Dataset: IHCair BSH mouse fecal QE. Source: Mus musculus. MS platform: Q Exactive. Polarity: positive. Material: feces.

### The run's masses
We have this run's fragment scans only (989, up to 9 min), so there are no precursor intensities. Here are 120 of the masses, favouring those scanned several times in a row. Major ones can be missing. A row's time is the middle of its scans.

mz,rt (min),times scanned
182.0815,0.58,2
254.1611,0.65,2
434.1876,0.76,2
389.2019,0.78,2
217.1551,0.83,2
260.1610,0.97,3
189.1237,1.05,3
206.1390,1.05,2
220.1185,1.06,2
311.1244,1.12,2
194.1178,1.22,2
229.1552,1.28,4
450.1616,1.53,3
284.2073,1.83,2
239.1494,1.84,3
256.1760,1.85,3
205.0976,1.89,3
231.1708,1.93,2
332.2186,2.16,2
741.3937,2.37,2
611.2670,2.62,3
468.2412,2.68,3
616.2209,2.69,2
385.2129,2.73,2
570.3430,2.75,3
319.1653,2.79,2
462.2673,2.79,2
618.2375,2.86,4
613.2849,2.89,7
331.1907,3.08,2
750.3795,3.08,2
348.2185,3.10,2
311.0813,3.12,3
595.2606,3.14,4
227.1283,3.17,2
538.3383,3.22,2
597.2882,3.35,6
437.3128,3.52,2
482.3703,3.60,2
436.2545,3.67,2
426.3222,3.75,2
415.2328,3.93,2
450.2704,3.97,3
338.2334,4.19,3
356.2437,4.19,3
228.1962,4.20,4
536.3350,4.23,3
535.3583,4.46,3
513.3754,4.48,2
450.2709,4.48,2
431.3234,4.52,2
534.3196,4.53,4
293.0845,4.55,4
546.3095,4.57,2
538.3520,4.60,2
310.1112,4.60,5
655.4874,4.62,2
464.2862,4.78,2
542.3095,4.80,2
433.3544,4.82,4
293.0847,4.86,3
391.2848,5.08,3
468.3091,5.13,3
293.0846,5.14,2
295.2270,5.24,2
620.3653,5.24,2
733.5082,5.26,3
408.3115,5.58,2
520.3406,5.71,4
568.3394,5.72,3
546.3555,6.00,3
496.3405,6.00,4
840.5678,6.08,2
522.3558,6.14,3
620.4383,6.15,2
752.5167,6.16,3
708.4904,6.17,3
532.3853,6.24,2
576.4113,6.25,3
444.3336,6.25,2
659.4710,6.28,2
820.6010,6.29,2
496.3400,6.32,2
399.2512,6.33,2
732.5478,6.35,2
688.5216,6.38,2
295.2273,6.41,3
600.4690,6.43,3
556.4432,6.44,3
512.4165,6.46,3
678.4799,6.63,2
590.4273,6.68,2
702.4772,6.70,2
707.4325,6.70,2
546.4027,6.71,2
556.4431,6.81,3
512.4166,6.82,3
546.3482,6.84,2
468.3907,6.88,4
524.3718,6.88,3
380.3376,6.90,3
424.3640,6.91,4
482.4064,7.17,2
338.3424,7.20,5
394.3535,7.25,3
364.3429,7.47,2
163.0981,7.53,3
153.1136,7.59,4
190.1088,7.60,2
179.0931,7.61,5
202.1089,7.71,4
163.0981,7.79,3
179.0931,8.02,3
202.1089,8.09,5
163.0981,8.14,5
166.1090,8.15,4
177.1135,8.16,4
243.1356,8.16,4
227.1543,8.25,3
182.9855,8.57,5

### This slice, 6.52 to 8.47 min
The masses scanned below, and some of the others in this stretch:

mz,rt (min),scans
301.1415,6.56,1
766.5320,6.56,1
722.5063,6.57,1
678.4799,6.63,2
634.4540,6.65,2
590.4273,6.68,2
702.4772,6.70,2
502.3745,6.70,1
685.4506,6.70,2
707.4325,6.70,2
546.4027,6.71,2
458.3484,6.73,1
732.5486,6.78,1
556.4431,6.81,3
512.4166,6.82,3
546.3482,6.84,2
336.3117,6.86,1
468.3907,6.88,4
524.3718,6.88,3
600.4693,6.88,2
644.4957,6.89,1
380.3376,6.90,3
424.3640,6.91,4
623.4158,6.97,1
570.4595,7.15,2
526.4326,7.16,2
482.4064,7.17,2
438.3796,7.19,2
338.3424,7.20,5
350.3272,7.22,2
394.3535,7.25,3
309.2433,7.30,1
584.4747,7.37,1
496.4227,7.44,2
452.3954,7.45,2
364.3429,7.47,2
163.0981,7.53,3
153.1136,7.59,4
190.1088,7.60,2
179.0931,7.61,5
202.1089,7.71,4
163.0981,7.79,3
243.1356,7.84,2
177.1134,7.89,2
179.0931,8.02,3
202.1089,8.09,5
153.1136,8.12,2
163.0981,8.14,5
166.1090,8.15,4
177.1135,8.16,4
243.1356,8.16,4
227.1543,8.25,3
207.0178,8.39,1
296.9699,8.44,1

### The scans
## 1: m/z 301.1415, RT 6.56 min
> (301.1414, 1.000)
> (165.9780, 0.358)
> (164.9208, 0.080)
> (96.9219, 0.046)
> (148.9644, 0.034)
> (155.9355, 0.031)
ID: Best ion formula, uncertain: C16H22NaO4+.

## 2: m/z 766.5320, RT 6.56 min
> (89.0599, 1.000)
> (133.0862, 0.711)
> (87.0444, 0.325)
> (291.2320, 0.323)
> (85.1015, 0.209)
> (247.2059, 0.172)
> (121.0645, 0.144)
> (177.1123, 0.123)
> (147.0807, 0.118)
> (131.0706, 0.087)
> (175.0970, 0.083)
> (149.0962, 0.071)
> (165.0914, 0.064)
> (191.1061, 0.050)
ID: [M+NH4]+ of C39H72O13; a weak lead is CCCCCCCCCc1ccc(OCCOCCOCCOCCOCCOCCOCCOCCOCCOCCOCCOCCO)cc1 or something close to it.
Chance of each structure for C39H72O13 [M+NH4]+:
CCCCCCCCCc1ccc(OCCOCCOCCOCCOCCOCCOCCOCCOCCOCCOCCOCCO)cc1 33%
CCCCCCC(C)(C)c1ccc(OCCOCCOCCOCCOCCOCCOCCOCCOCCOCCOCCOCCO)cc1 4%
something else 63%
Fragment ions:
85.1015: C6H13+
87.0444: C4H7O2+
89.0599: C4H9O2+
121.0645: C8H9O+
131.0706: C6H11O3+
133.0862: C6H13O3+
147.0807: C10H11O+
149.0962: C10H13O+
165.0914: C10H13O2+
175.0970: C8H15O4+
177.1123: C8H17O4+
191.1061: C12H15O2+
247.2059: C17H27O+
291.2320: C19H31O2+

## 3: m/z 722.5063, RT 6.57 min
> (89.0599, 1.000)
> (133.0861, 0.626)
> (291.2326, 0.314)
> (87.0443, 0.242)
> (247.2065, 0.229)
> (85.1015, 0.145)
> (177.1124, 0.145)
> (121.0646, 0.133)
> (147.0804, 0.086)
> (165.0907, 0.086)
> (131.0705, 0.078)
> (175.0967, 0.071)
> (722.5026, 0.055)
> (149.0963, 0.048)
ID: [M+NH4]+ of C37H68O12; a weak lead is CCCCCCCCCc1ccc(OCCOCCOCCOCCOCCOCCOCCOCCOCCOCCOCCO)cc1 or something close to it. Likely class: Phenol ethers.
Chance of each structure for C37H68O12 [M+NH4]+:
CCCCCCCCCc1ccc(OCCOCCOCCOCCOCCOCCOCCOCCOCCOCCOCCO)cc1 37%
CCCCCCC(C)(C)c1ccc(OCCOCCOCCOCCOCCOCCOCCOCCOCCOCCOCCO)cc1 11%
CCC(C)CCC(CC)c1ccc(OCCOCCOCCOCCOCCOCCOCCOCCOCCOCCOCCO)cc1 6%
something else 46%
Fragment ions:
85.1015: C6H13+
87.0443: C4H7O2+
89.0599: C4H9O2+
121.0646: C8H9O+
131.0705: C6H11O3+
133.0861: C6H13O3+
147.0804: C10H11O+
149.0963: C10H13O+
165.0907: C10H13O2+
175.0967: C8H15O4+
177.1124: C8H17O4+
247.2065: C17H27O+
291.2326: C19H31O2+
722.5026: precursor

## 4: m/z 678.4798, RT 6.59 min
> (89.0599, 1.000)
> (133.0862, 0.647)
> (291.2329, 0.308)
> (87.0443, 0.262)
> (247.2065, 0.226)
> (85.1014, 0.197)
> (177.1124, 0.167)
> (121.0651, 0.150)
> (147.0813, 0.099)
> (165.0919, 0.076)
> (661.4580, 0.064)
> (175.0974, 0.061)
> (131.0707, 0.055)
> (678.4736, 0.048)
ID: [M+NH4]+ of C35H64O11; a weak lead is CCCCCCCCCc1ccc(OCCOCCOCCOCCOCCOCCOCCOCCOCCOCCO)cc1 or something close to it. Likely class: Phenol ethers.
Chance of each structure for C35H64O11 [M+NH4]+:
CCCCCCCCCc1ccc(OCCOCCOCCOCCOCCOCCOCCOCCOCCOCCO)cc1 18%
CCCCCCC(C)(C)c1ccc(OCCOCCOCCOCCOCCOCCOCCOCCOCCOCCO)cc1 14%
CC(C)CC(C)CC(C)c1ccc(OCCOCCOCCOCCOCCOCCOCCOCCOCCOCCO)cc1 6%
something else 62%
Fragment ions:
85.1014: C6H13+
87.0443: C4H7O2+
89.0599: C4H9O2+
121.0651: C8H9O+
131.0707: C6H11O3+
133.0862: C6H13O3+
147.0813: C10H11O+
165.0919: C10H13O2+
175.0974: C8H15O4+
177.1124: C8H17O4+
247.2065: C17H27O+
291.2329: C19H31O2+
678.4736: precursor

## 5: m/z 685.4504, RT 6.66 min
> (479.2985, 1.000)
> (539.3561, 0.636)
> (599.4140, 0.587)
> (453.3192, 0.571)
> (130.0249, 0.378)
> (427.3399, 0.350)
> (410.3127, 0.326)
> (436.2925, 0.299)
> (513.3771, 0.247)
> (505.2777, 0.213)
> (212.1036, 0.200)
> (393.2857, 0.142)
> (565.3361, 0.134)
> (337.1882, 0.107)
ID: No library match. No formula scored well.

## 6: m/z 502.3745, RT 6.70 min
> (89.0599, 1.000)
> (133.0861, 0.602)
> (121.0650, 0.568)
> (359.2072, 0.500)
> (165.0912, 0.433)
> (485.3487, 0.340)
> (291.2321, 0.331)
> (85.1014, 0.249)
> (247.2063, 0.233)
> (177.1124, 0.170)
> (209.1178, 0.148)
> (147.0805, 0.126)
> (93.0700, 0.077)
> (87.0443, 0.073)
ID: C27H52NO7+; most likely C27H48O7 as [M+NH4]+. No structure assigned. Likely class: Benzene and substituted derivatives.
Chance of each structure for C27H48O7 [M+NH4]+:
CCCCCCC(C)(C)c1ccc(OCCOCCOCCOCCOCCOCCO)cc1 21%
CCCCCCCCCc1ccc(OCCOCCOCCOCCOCCOCCO)cc1 14%
something else 65%
Fragment ions:
85.1014: C6H13+
87.0443: C4H7O2+
93.0700: C7H9+
121.0650: C8H9O+
147.0805: C10H11O+
165.0912: C10H13O2+
209.1178: C12H17O3+
247.2063: C17H27O+
359.2072: C18H31O7+
485.3487: C27H49O7+ (NH3 lost)

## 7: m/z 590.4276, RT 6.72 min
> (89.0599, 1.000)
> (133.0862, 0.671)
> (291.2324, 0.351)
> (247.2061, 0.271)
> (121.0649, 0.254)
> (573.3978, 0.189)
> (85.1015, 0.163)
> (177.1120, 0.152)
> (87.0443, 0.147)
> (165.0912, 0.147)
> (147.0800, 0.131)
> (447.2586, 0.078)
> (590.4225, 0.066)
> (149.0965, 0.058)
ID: [M+NH4]+ of C31H56O9; a weak lead is CCCCCCCCCc1ccc(OCCOCCOCCOCCOCCOCCOCCOCCO)cc1 or something close to it. Likely class: Phenol ethers.
Chance of each structure for C31H56O9 [M+NH4]+:
CCCCCCCCCc1ccc(OCCOCCOCCOCCOCCOCCOCCOCCO)cc1 30%
CCCCCCC(C)(C)c1ccc(OCCOCCOCCOCCOCCOCCOCCOCCO)cc1 20%
something else 50%
Fragment ions:
85.1015: C6H13+
87.0443: C4H7O2+
121.0649: C8H9O+
147.0800: C10H11O+
149.0965: C10H13O+
165.0912: C10H13O2+
247.2061: C17H27O+
291.2324: C19H31O2+
447.2586: C22H39O9+
590.4225: precursor

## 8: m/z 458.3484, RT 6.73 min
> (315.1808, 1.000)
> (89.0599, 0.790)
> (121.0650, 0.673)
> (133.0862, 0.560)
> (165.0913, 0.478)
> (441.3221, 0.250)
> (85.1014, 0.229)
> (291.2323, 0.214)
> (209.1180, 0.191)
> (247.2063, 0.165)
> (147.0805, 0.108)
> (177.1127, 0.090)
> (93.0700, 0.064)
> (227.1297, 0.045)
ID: C25H48NO6+; most likely C25H44O6 as [M+NH4]+. No structure assigned. Likely class: Benzene and substituted derivatives.
Chance of each structure for C25H44O6 [M+NH4]+:
CCCCCCC(C)(C)c1ccc(OCCOCCOCCOCCOCCO)cc1 28%
CCCCCCCCCc1ccc(OCCOCCOCCOCCOCCO)cc1 14%
something else 58%
Fragment ions:
85.1014: C6H13+
93.0700: C7H9+
121.0650: C8H9O+
147.0805: C10H11O+
165.0913: C10H13O2+
209.1180: C12H17O3+
247.2063: C17H27O+
315.1808: C16H27O6+
441.3221: C25H45O6+ (NH3 lost)

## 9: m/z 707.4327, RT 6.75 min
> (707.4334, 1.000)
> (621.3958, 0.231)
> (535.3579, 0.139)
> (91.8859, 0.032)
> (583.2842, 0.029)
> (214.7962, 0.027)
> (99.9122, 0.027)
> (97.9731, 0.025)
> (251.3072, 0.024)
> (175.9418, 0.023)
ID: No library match. Candidate ion formulas, none certain: C46H59O6+, score 0.15.

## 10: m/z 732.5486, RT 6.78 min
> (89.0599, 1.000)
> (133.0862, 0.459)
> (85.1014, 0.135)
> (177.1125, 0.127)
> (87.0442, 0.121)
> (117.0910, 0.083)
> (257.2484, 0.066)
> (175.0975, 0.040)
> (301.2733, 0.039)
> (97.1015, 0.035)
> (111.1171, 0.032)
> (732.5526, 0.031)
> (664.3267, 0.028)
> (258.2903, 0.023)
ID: [M+NH4]+ of C36H74O13; a weak lead is CCCCCCCCCCCCOCCOCCOCCOCCOCCOCCOCCOCCOCCOCCOCCOCCO or something close to it. Likely class: Organooxygen compounds.
Fragment ions:
85.1014: C6H13+
87.0442: C4H7O2+
89.0599: C4H9O2+
117.0910: C6H13O2+
133.0862: C6H13O3+
175.0975: C8H15O4+
177.1125: C8H17O4+
257.2484: C16H33O2+
732.5526: precursor

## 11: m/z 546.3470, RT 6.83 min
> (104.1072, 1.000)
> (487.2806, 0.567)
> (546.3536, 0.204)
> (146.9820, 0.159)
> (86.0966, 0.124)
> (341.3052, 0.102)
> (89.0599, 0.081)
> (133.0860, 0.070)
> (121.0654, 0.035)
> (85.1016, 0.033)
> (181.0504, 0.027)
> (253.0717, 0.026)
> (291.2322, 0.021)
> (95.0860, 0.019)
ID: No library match. No formula scored well. Small ions: 133.0860 C6H13O3+, 104.1072 C5H14NO+, 89.0599 C4H9O2+, 86.0966 C5H12N+. Commonly read as 104.1072 (choline), though other structures fit.

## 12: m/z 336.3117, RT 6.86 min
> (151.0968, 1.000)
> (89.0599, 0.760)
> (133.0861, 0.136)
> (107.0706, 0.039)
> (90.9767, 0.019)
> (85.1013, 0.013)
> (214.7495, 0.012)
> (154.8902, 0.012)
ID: [M+NH4]+ of C18H38O4; probably Triethylene Glycol Monododecyl Ether, CCCCCCCCCCCCOCCOCCOCCO or a near isomer. Likely class: Organooxygen compounds.
Fragment ions:
151.0968: C6H15O4+

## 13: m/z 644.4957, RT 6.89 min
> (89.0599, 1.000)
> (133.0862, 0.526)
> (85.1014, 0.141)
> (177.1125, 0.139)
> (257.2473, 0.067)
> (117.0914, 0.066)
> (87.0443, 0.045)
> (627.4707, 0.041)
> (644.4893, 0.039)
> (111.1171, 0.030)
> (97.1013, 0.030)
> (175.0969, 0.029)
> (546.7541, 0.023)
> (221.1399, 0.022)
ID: [M+NH4]+ of C32H66O11; a weak lead is CCCCCCCCCCCCOCCOCCOCCOCCOCCOCCOCCOCCOCCOCCO or something close to it. Likely class: Organooxygen compounds.
Fragment ions:
85.1014: C6H13+
87.0443: C4H7O2+
89.0599: C4H9O2+
117.0914: C6H13O2+
133.0862: C6H13O3+
177.1125: C8H17O4+
257.2473: C16H33O2+
627.4707: C32H67O11+ (NH3 lost)
644.4893: precursor

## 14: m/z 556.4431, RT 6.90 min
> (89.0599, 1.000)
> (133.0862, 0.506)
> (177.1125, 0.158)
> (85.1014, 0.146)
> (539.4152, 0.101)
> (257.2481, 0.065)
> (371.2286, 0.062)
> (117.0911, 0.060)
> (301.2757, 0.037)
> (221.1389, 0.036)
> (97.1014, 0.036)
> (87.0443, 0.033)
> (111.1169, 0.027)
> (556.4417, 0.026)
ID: [M+NH4]+ of C28H58O9; a weak lead is Octaethylene glycol monododecyl ether, CCCCCCCCCCCCOCCOCCOCCOCCOCCOCCOCCOCCO or something close to it. Likely class: Organooxygen compounds.
Fragment ions:
85.1014: C6H13+
89.0599: C4H9O2+
117.0911: C6H13O2+
133.0862: C6H13O3+
177.1125: C8H17O4+
257.2481: C16H33O2+
371.2286: C16H35O9+
539.4152: C28H59O9+ (NH3 lost)
556.4417: precursor

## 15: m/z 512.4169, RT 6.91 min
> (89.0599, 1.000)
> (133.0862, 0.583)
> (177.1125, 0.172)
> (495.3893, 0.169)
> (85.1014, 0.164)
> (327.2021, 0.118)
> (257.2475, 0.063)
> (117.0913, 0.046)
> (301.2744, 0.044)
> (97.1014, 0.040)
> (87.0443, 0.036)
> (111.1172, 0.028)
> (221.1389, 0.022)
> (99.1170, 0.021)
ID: [M+NH4]+ of C26H54O8; probably Dodecylheptaglycol, CCCCCCCCCCCCOCCOCCOCCOCCOCCOCCOCCO or a near isomer. Likely class: Organooxygen compounds.
Fragment ions:
85.1014: C6H13+
89.0599: C4H9O2+
117.0913: C6H13O2+
133.0862: C6H13O3+
177.1125: C8H17O4+
257.2475: C16H33O2+
327.2021: C14H31O8+
495.3893: C26H55O8+ (NH3 lost)

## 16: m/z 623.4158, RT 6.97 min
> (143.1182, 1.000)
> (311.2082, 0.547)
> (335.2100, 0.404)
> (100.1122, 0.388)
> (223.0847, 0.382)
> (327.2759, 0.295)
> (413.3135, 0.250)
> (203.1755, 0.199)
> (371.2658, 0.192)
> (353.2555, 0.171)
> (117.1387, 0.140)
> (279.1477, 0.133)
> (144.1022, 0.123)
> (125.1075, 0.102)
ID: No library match. No formula scored well. Small ions: 144.1022 C7H14NO2+, 143.1182 C7H15N2O+, 125.1075 C7H13N2+, 117.1387 C6H17N2+, 100.1122 C6H14N+.

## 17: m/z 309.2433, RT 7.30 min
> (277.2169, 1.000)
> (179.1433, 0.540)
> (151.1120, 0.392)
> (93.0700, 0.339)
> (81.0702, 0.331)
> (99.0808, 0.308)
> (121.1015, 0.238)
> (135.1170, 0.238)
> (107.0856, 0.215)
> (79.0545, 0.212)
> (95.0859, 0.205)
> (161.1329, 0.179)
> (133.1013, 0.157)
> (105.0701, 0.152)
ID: Likely the lipid FA 18:3;O methyl ester (C19H32O3, [M+H]+).
Fragment ions:
79.0545: C6H7+
81.0702: C6H9+
93.0700: C7H9+
95.0859: C7H11+
99.0808: C6H11O+
105.0701: C8H9+
107.0856: C8H11+
121.1015: C9H13+
133.1013: C10H13+
135.1170: C10H15+
151.1120: C10H15O+
161.1329: C12H17+
179.1433: C12H19O+
277.2169: C18H29O2+ (CH4O lost)

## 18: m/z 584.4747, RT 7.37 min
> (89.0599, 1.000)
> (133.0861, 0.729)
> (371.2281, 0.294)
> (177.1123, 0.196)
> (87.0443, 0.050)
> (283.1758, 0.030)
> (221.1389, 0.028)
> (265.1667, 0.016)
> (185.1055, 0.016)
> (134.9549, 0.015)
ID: [M+NH4]+ of C30H62O9; a weak lead is CCCCCCCCCCCCCCOCCOCCOCCOCCOCCOCCOCCOCCO or something close to it. Likely class: Organooxygen compounds.
Fragment ions:
87.0443: C4H7O2+
89.0599: C4H9O2+
133.0861: C6H13O3+
177.1123: C8H17O4+
371.2281: C16H35O9+

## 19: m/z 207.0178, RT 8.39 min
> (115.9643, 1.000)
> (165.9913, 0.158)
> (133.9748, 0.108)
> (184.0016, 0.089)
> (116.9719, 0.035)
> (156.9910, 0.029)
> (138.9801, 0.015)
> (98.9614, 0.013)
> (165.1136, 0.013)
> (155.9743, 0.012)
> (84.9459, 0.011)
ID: Reads as inorganic or metal-containing ion.

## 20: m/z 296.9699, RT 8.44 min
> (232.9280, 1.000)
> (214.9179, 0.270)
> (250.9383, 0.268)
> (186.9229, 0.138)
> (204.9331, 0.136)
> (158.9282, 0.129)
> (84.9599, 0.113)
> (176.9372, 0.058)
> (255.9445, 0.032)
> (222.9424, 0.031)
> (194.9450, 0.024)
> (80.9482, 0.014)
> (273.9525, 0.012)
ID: Reads as inorganic or metal-containing ion.

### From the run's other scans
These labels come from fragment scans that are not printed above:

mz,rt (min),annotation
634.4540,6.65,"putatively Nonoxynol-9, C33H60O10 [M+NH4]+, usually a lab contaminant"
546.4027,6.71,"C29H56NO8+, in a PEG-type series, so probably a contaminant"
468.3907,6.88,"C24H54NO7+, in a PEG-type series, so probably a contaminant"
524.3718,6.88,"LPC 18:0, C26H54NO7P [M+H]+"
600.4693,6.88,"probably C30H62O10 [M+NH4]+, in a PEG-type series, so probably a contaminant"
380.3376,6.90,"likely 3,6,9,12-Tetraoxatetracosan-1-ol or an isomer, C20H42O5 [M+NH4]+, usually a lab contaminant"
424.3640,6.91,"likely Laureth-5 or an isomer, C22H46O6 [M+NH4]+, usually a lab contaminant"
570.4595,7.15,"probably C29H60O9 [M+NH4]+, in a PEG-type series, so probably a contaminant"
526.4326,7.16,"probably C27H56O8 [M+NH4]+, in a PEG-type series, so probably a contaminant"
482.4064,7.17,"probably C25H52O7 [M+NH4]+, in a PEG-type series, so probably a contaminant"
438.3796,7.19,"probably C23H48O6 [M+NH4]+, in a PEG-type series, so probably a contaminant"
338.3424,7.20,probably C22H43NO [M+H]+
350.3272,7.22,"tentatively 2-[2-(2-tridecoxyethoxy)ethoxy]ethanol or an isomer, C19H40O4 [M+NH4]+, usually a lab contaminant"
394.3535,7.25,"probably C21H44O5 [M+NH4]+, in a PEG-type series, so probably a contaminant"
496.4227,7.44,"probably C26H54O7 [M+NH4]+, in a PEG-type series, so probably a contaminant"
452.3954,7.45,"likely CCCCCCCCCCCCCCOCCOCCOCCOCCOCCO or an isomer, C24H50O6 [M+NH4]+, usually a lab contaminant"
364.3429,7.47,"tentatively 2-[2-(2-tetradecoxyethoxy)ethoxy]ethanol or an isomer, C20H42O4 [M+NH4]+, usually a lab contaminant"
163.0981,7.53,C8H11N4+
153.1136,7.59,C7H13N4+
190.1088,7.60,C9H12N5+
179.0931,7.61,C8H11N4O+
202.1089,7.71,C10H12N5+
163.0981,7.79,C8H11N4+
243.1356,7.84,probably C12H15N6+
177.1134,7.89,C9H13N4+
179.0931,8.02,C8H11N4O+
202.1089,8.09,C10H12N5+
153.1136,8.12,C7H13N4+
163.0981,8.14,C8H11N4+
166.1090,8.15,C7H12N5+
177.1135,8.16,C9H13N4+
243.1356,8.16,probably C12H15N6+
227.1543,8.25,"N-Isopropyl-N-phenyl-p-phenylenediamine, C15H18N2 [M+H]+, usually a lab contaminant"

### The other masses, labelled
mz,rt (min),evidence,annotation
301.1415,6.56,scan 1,tentatively C16H22NaO4+
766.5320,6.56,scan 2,"tentatively CCCCCCCCCc1ccc(OCCOCCOCCOCCOCCOCCOCCOCCOCCOCCOCCOCCO)cc1 or an isomer, C39H72O13 [M+NH4]+, usually a lab contaminant"
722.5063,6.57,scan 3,"tentatively CCCCCCCCCc1ccc(OCCOCCOCCOCCOCCOCCOCCOCCOCCOCCOCCO)cc1 or an isomer, C37H68O12 [M+NH4]+, usually a lab contaminant"
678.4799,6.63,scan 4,"tentatively CCCCCCCCCc1ccc(OCCOCCOCCOCCOCCOCCOCCOCCOCCOCCO)cc1 or an isomer, C35H64O11 [M+NH4]+, usually a lab contaminant"
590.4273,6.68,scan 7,"tentatively CCCCCCCCCc1ccc(OCCOCCOCCOCCOCCOCCOCCOCCO)cc1 or an isomer, C31H56O9 [M+NH4]+, usually a lab contaminant"
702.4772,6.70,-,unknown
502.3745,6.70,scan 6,probably C27H48O7 [M+NH4]+
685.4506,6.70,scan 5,unknown
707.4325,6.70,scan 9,unknown
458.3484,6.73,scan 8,probably C25H44O6 [M+NH4]+
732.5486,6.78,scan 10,"tentatively CCCCCCCCCCCCOCCOCCOCCOCCOCCOCCOCCOCCOCCOCCOCCOCCO or an isomer, C36H74O13 [M+NH4]+, usually a lab contaminant"
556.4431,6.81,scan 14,"tentatively Octaethylene glycol monododecyl ether or an isomer, C28H58O9 [M+NH4]+, usually a lab contaminant"
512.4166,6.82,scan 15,"likely Dodecylheptaglycol or an isomer, C26H54O8 [M+NH4]+, usually a lab contaminant"
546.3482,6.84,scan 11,unknown
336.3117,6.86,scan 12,"likely Triethylene Glycol Monododecyl Ether or an isomer, C18H38O4 [M+NH4]+, usually a lab contaminant"
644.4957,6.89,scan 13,"tentatively CCCCCCCCCCCCOCCOCCOCCOCCOCCOCCOCCOCCOCCOCCO or an isomer, C32H66O11 [M+NH4]+, usually a lab contaminant"
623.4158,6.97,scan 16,unknown
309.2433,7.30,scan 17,"likely FA 18:3;O methyl ester, C19H32O3 [M+H]+"
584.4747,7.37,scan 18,"tentatively CCCCCCCCCCCCCCOCCOCCOCCOCCOCCOCCOCCOCCO or an isomer, C30H62O9 [M+NH4]+, usually a lab contaminant"
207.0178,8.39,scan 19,probably an inorganic or metal-containing ion
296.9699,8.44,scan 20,probably an inorganic or metal-containing ion